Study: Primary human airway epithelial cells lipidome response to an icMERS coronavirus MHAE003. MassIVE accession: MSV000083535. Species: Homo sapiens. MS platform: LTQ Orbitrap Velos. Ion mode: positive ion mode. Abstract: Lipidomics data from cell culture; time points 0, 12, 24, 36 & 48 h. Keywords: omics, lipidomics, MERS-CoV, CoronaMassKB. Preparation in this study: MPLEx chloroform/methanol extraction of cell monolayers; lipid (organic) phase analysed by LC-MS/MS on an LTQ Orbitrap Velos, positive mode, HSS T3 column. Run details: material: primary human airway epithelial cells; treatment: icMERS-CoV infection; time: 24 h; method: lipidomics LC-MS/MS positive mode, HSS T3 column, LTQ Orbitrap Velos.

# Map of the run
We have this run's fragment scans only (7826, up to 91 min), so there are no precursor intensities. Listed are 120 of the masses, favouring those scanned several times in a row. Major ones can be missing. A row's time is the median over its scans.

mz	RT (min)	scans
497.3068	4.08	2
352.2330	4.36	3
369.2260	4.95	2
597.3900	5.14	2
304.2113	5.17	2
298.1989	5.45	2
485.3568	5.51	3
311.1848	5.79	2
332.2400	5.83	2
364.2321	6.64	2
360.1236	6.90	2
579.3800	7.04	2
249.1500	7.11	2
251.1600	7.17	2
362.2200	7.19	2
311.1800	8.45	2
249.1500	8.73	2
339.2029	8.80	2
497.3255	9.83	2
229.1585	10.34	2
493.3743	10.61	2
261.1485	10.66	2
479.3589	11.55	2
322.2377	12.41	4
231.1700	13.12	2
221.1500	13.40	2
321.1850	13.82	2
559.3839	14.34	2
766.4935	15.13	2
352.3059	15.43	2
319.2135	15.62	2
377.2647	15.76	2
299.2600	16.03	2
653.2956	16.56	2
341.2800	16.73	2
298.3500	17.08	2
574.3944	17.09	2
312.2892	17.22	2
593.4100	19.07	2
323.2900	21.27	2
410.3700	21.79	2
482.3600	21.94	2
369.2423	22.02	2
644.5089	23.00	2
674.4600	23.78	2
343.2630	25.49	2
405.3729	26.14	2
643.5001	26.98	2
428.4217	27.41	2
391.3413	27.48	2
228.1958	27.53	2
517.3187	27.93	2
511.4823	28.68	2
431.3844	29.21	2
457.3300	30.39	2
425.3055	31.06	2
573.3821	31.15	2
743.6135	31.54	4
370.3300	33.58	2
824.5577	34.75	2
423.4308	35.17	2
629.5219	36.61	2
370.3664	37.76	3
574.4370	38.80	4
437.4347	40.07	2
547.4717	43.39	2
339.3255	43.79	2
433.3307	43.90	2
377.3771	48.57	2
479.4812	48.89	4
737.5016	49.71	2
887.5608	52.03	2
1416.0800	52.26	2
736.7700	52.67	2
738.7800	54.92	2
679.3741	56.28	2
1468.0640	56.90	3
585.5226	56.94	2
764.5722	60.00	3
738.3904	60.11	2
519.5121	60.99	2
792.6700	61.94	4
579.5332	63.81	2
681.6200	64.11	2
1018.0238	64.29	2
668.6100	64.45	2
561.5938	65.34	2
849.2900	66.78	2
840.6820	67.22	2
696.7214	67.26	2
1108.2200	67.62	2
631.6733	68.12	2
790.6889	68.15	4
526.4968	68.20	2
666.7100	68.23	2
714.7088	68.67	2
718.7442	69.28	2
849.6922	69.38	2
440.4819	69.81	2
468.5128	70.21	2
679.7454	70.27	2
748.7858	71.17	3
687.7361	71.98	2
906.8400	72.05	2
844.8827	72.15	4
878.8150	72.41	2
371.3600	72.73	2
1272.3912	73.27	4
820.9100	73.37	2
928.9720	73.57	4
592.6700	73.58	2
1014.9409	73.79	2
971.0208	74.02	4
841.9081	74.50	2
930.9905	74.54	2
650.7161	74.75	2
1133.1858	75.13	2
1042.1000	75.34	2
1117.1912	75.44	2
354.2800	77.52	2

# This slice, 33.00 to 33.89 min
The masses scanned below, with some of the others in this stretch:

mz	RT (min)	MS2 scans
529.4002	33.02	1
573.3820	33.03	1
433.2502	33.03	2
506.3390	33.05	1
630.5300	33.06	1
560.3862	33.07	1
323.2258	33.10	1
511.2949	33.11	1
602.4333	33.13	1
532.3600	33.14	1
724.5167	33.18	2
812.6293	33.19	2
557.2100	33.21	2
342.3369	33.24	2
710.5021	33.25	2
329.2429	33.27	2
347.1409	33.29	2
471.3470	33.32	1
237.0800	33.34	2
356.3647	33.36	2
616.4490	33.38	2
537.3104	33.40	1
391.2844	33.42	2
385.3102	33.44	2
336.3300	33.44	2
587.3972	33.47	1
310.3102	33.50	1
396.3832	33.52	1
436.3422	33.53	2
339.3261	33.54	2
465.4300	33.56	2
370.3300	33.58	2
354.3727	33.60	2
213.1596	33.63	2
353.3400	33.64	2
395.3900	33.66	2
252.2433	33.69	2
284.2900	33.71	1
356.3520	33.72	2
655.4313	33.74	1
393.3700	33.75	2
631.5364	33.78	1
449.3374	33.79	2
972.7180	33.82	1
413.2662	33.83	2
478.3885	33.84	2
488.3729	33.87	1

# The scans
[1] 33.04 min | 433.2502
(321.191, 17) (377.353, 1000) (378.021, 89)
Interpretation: Best ion formula, uncertain: C25H38O4P+. This scan alone may not settle the call. Some main peaks are unassigned, so the spectrum may be mixed.

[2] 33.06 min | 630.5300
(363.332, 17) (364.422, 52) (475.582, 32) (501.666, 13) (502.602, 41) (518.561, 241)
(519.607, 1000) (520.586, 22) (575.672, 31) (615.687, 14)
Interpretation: Reads as inorganic or metal-containing ion. This scan alone may not settle the call. Estimated probability 0.76.

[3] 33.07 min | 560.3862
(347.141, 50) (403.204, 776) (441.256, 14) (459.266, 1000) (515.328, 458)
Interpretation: Tentative formulas, best first: C33H55NO4P+ 0.11. Losses from the precursor: C2H7N to 515.328.

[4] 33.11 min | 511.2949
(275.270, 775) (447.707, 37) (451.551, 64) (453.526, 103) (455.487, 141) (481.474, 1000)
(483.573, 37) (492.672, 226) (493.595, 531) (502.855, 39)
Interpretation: Best ion formula, uncertain: C29H45NaO4P+. Another ion of the same compound would help confirm this.

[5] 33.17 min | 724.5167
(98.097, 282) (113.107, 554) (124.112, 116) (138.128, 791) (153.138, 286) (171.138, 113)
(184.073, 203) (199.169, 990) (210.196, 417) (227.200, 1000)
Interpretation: Small ions: 153.138 C9H17N2+, 138.128 C9H16N+, 124.112 C8H14N+, 113.107 C6H13N2+, 98.097 C6H12N+.

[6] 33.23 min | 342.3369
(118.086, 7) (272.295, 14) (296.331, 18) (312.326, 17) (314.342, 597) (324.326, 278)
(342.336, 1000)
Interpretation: C21H44NO2+; most likely C21H43NO2 as [M+H]+. No structure assigned. Estimated probability 0.89.

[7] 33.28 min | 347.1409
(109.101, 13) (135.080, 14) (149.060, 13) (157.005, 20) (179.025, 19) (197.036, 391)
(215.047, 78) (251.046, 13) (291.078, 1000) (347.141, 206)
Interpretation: Tentative formulas, best first: C19H24O4P+ 0.58; C20H24ClO3+ 0.09. Top candidate: [M+H]+ of C19H23O4P. Losses from the precursor: C4H8 to 291.078.

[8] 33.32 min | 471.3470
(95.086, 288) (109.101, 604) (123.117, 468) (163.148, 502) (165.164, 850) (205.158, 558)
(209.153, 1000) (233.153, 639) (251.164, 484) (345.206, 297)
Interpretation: Assigned product ions: 233.153 C15H21O2+, 209.153 C13H21O2+, 205.158 C14H21O+, 165.164 C12H21+, 163.148 C12H19+, 109.101 C8H13+. C30H47O4+; most likely C30H46O4 as [M+H]+. No structure assigned. Estimated probability 0.81.

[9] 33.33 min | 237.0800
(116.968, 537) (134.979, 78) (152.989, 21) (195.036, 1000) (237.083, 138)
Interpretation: Best ion formula, uncertain: C10H13N4OS+. This scan alone may not settle the call. Some main peaks are unassigned, so the spectrum may be mixed.

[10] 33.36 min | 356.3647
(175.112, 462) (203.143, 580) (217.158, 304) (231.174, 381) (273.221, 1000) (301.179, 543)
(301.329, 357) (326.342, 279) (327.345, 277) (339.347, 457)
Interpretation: Not annotated.

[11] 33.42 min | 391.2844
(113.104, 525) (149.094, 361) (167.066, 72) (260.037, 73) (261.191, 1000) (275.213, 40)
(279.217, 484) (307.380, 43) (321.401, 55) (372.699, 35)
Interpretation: Best ion formula, uncertain: C24H39O4+. This scan alone may not settle the call. Some main peaks are unassigned, so the spectrum may be mixed.

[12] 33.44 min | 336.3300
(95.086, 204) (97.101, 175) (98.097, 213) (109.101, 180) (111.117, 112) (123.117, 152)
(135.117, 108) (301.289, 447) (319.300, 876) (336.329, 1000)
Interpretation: Small ions: 123.117 C9H15+, 109.101 C8H13+, 98.097 C6H12N+, 97.101 C7H13+, 95.086 C7H11+.

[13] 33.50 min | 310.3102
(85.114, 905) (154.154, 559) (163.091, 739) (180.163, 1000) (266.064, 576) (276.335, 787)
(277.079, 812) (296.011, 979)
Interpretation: Best ion formula, uncertain: C20H40NO+. This scan alone may not settle the call. Some main peaks are unassigned, so the spectrum may be mixed.

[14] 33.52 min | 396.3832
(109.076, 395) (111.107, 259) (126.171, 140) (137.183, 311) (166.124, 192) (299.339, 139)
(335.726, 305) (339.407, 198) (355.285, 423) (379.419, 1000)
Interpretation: Best ion formula, uncertain: C25H50NO2+. This scan alone may not settle the call.

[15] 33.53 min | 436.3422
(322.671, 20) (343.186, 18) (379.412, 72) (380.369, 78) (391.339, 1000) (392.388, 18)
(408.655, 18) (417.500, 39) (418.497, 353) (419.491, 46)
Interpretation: Best ion formula, uncertain: C26H46NO4+. This scan alone may not settle the call. Some main peaks are unassigned, so the spectrum may be mixed.

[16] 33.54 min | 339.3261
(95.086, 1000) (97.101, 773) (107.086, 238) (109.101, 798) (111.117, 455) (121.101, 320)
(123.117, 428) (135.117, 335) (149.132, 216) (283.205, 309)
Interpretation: Peaks explained: 109.101 C8H13+, 95.086 C7H11+. C22H43O2+; most likely C22H42O2 as [M+H]+. No structure assigned. Estimated probability 0.93.

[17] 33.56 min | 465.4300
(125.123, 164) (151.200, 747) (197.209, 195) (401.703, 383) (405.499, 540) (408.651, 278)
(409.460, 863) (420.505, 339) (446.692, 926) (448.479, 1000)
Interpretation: The ion is C30H57O3+. This scan alone may not settle the call. Some main peaks are unassigned, so the spectrum may be mixed.

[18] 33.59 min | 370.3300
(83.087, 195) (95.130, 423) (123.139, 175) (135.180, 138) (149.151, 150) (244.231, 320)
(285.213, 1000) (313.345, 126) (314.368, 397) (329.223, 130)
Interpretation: Best ion formula, uncertain: C22H44NO3+. This scan alone may not settle the call. Some main peaks are unassigned, so the spectrum may be mixed.

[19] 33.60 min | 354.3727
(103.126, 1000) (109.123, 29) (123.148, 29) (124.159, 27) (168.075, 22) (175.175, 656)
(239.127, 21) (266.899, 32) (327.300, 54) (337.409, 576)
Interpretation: Best ion formula, uncertain: C23H48NO+. This scan alone may not settle the call. Some main peaks are unassigned, so the spectrum may be mixed.

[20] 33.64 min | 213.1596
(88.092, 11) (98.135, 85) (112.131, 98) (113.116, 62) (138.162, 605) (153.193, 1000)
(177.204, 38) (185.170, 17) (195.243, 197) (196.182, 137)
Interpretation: The ion is C11H21N2O2+. This scan alone may not settle the call. Some main peaks are unassigned, so the spectrum may be mixed.

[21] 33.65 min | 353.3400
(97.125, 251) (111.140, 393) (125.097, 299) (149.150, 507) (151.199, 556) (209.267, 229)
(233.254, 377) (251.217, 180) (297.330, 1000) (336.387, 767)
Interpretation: The ion is C23H45O2+. This scan alone may not settle the call. Some main peaks are unassigned, so the spectrum may be mixed.

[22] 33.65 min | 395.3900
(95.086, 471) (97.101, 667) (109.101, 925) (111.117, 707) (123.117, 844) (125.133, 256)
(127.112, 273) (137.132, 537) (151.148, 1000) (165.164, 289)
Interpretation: C26H51O2+; most likely C26H50O2 as [M+H]+. No structure assigned. Estimated probability 0.81.

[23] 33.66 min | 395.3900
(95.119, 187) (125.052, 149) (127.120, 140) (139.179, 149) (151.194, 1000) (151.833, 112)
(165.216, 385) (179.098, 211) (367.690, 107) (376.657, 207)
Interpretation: The ion is C26H51O2+. This scan alone may not settle the call. Some main peaks are unassigned, so the spectrum may be mixed.

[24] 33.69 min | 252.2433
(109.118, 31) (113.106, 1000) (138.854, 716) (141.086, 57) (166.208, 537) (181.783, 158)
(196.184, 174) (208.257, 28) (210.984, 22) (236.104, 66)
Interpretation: The ion is C15H30N3+. This scan alone may not settle the call. Some main peaks are unassigned, so the spectrum may be mixed.

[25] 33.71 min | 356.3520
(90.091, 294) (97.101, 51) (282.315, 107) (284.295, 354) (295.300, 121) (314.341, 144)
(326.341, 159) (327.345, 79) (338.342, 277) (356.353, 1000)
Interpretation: C22H46NO2+; most likely C22H45NO2 as [M+H]+. No structure assigned. Estimated probability 0.96.

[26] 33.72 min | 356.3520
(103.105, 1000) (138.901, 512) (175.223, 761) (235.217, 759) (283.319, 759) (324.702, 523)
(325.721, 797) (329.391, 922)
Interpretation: Best ion formula, uncertain: C22H46NO2+. Some main peaks are unassigned, so the spectrum may be mixed.

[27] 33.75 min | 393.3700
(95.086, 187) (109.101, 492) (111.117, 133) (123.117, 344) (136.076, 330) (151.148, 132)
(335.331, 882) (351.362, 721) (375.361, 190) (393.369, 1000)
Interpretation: Tentative formulas, best first: C26H49O2+ 0.79. Losses from the precursor: H2O to 375.361. Small ions: 151.148 C11H19+, 123.117 C9H15+, 111.117 C8H15+, 109.101 C8H13+, 95.086 C7H11+.

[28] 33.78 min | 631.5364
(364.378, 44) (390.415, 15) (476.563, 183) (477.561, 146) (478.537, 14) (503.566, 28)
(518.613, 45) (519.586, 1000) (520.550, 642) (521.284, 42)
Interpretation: Reads as inorganic or metal-containing ion. Estimated probability 0.80.

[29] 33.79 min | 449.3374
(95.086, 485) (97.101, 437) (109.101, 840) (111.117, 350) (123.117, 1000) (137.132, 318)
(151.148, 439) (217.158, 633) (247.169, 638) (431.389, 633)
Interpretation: Tentative formulas, best first: C26H45N2O4+ 0.41. Small ions: 151.148 C11H19+, 123.117 C9H15+, 109.101 C8H13+, 97.101 C7H13+, 95.086 C7H11+.

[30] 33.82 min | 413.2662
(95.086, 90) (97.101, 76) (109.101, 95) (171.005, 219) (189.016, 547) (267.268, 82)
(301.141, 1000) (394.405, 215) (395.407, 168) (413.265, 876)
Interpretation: Tentatively Diisooctyl phthalate, CC(C)CCCCCOC(=O)c1ccccc1C(=O)OCCCCCC(C)C or a related isomer (C24H38O4, [M+Na]+). Estimated probability 0.56. Likely class: Benzene and substituted derivatives.

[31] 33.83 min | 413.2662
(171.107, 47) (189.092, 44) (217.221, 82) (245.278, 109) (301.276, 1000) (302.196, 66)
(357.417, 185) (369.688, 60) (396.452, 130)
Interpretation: The ion is C24H38NaO4+. This scan alone may not settle the call.

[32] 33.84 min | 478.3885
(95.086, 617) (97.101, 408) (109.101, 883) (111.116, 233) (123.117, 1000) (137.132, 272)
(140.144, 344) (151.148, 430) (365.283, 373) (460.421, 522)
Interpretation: Assigned ions: 123.117 C9H15+, 109.101 C8H13+, 95.086 C7H11+. Best ion formula, uncertain: C29H52NO4+. Estimated probability 0.82.

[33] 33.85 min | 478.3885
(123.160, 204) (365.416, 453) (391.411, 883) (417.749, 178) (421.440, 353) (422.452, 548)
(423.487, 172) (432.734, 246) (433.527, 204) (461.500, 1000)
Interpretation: Best ion formula, uncertain: C29H52NO4+. This scan alone may not settle the call.

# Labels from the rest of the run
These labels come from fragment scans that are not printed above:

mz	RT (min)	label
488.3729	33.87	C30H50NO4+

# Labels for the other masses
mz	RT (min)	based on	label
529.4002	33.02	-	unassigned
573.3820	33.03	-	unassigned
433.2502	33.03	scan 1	tentatively C25H38O4P+ (the spectrum may be mixed)
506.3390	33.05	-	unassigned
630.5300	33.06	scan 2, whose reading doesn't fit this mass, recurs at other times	unassigned (perhaps background, or a peak's tail)
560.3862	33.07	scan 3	unassigned
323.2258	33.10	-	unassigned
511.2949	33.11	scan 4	tentatively C29H45NaO4P+
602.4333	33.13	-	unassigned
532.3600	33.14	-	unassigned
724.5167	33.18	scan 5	unassigned
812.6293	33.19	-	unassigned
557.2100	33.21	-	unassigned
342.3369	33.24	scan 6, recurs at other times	probably C21H43NO2 [M+H]+ (perhaps background, or a peak's tail)
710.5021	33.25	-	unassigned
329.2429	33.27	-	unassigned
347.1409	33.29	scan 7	unassigned
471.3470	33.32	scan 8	probably C30H46O4 [M+H]+
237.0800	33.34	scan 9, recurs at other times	tentatively C10H13N4OS+ (the spectrum may be mixed) (perhaps background, or a peak's tail)
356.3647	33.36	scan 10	unassigned
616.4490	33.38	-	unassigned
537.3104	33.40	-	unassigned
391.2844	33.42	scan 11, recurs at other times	tentatively C24H39O4+ (the spectrum may be mixed) (perhaps background, or a peak's tail)
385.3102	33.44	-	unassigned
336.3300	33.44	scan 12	unassigned
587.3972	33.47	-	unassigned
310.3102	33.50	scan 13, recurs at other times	tentatively C20H40NO+ (the spectrum may be mixed) (perhaps background, or a peak's tail)
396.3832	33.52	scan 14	tentatively C25H50NO2+
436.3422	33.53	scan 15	tentatively C26H46NO4+ (the spectrum may be mixed)
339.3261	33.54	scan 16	probably C22H42O2 [M+H]+
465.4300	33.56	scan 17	probably C30H57O3+ (the spectrum may be mixed)
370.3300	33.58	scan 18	tentatively C22H44NO3+ (the spectrum may be mixed)
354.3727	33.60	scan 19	tentatively C23H48NO+ (the spectrum may be mixed)
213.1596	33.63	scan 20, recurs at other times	probably C11H21N2O2+ (the spectrum may be mixed) (perhaps background, or a peak's tail)
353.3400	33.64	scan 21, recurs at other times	probably C23H45O2+ (the spectrum may be mixed) (perhaps background, or a peak's tail)
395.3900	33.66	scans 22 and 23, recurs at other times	probably C26H50O2 [M+H]+ (perhaps background, or a peak's tail)
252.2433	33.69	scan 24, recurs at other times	probably C15H30N3+ (the spectrum may be mixed) (perhaps background, or a peak's tail)
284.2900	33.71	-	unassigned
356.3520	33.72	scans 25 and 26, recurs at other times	probably C22H45NO2 [M+H]+ (perhaps background, or a peak's tail)
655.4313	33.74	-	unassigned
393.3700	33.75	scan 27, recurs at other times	unassigned (perhaps background, or a peak's tail)
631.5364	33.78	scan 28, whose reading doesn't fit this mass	unassigned
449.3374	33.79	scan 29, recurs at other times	unassigned (perhaps background, or a peak's tail)
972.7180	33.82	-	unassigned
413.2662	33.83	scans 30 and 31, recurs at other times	tentatively Diisooctyl phthalate or an isomer, C24H38O4 [M+Na]+, usually a lab contaminant (perhaps background, or a peak's tail)
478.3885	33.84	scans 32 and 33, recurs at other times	tentatively C29H52NO4+ (perhaps background, or a peak's tail)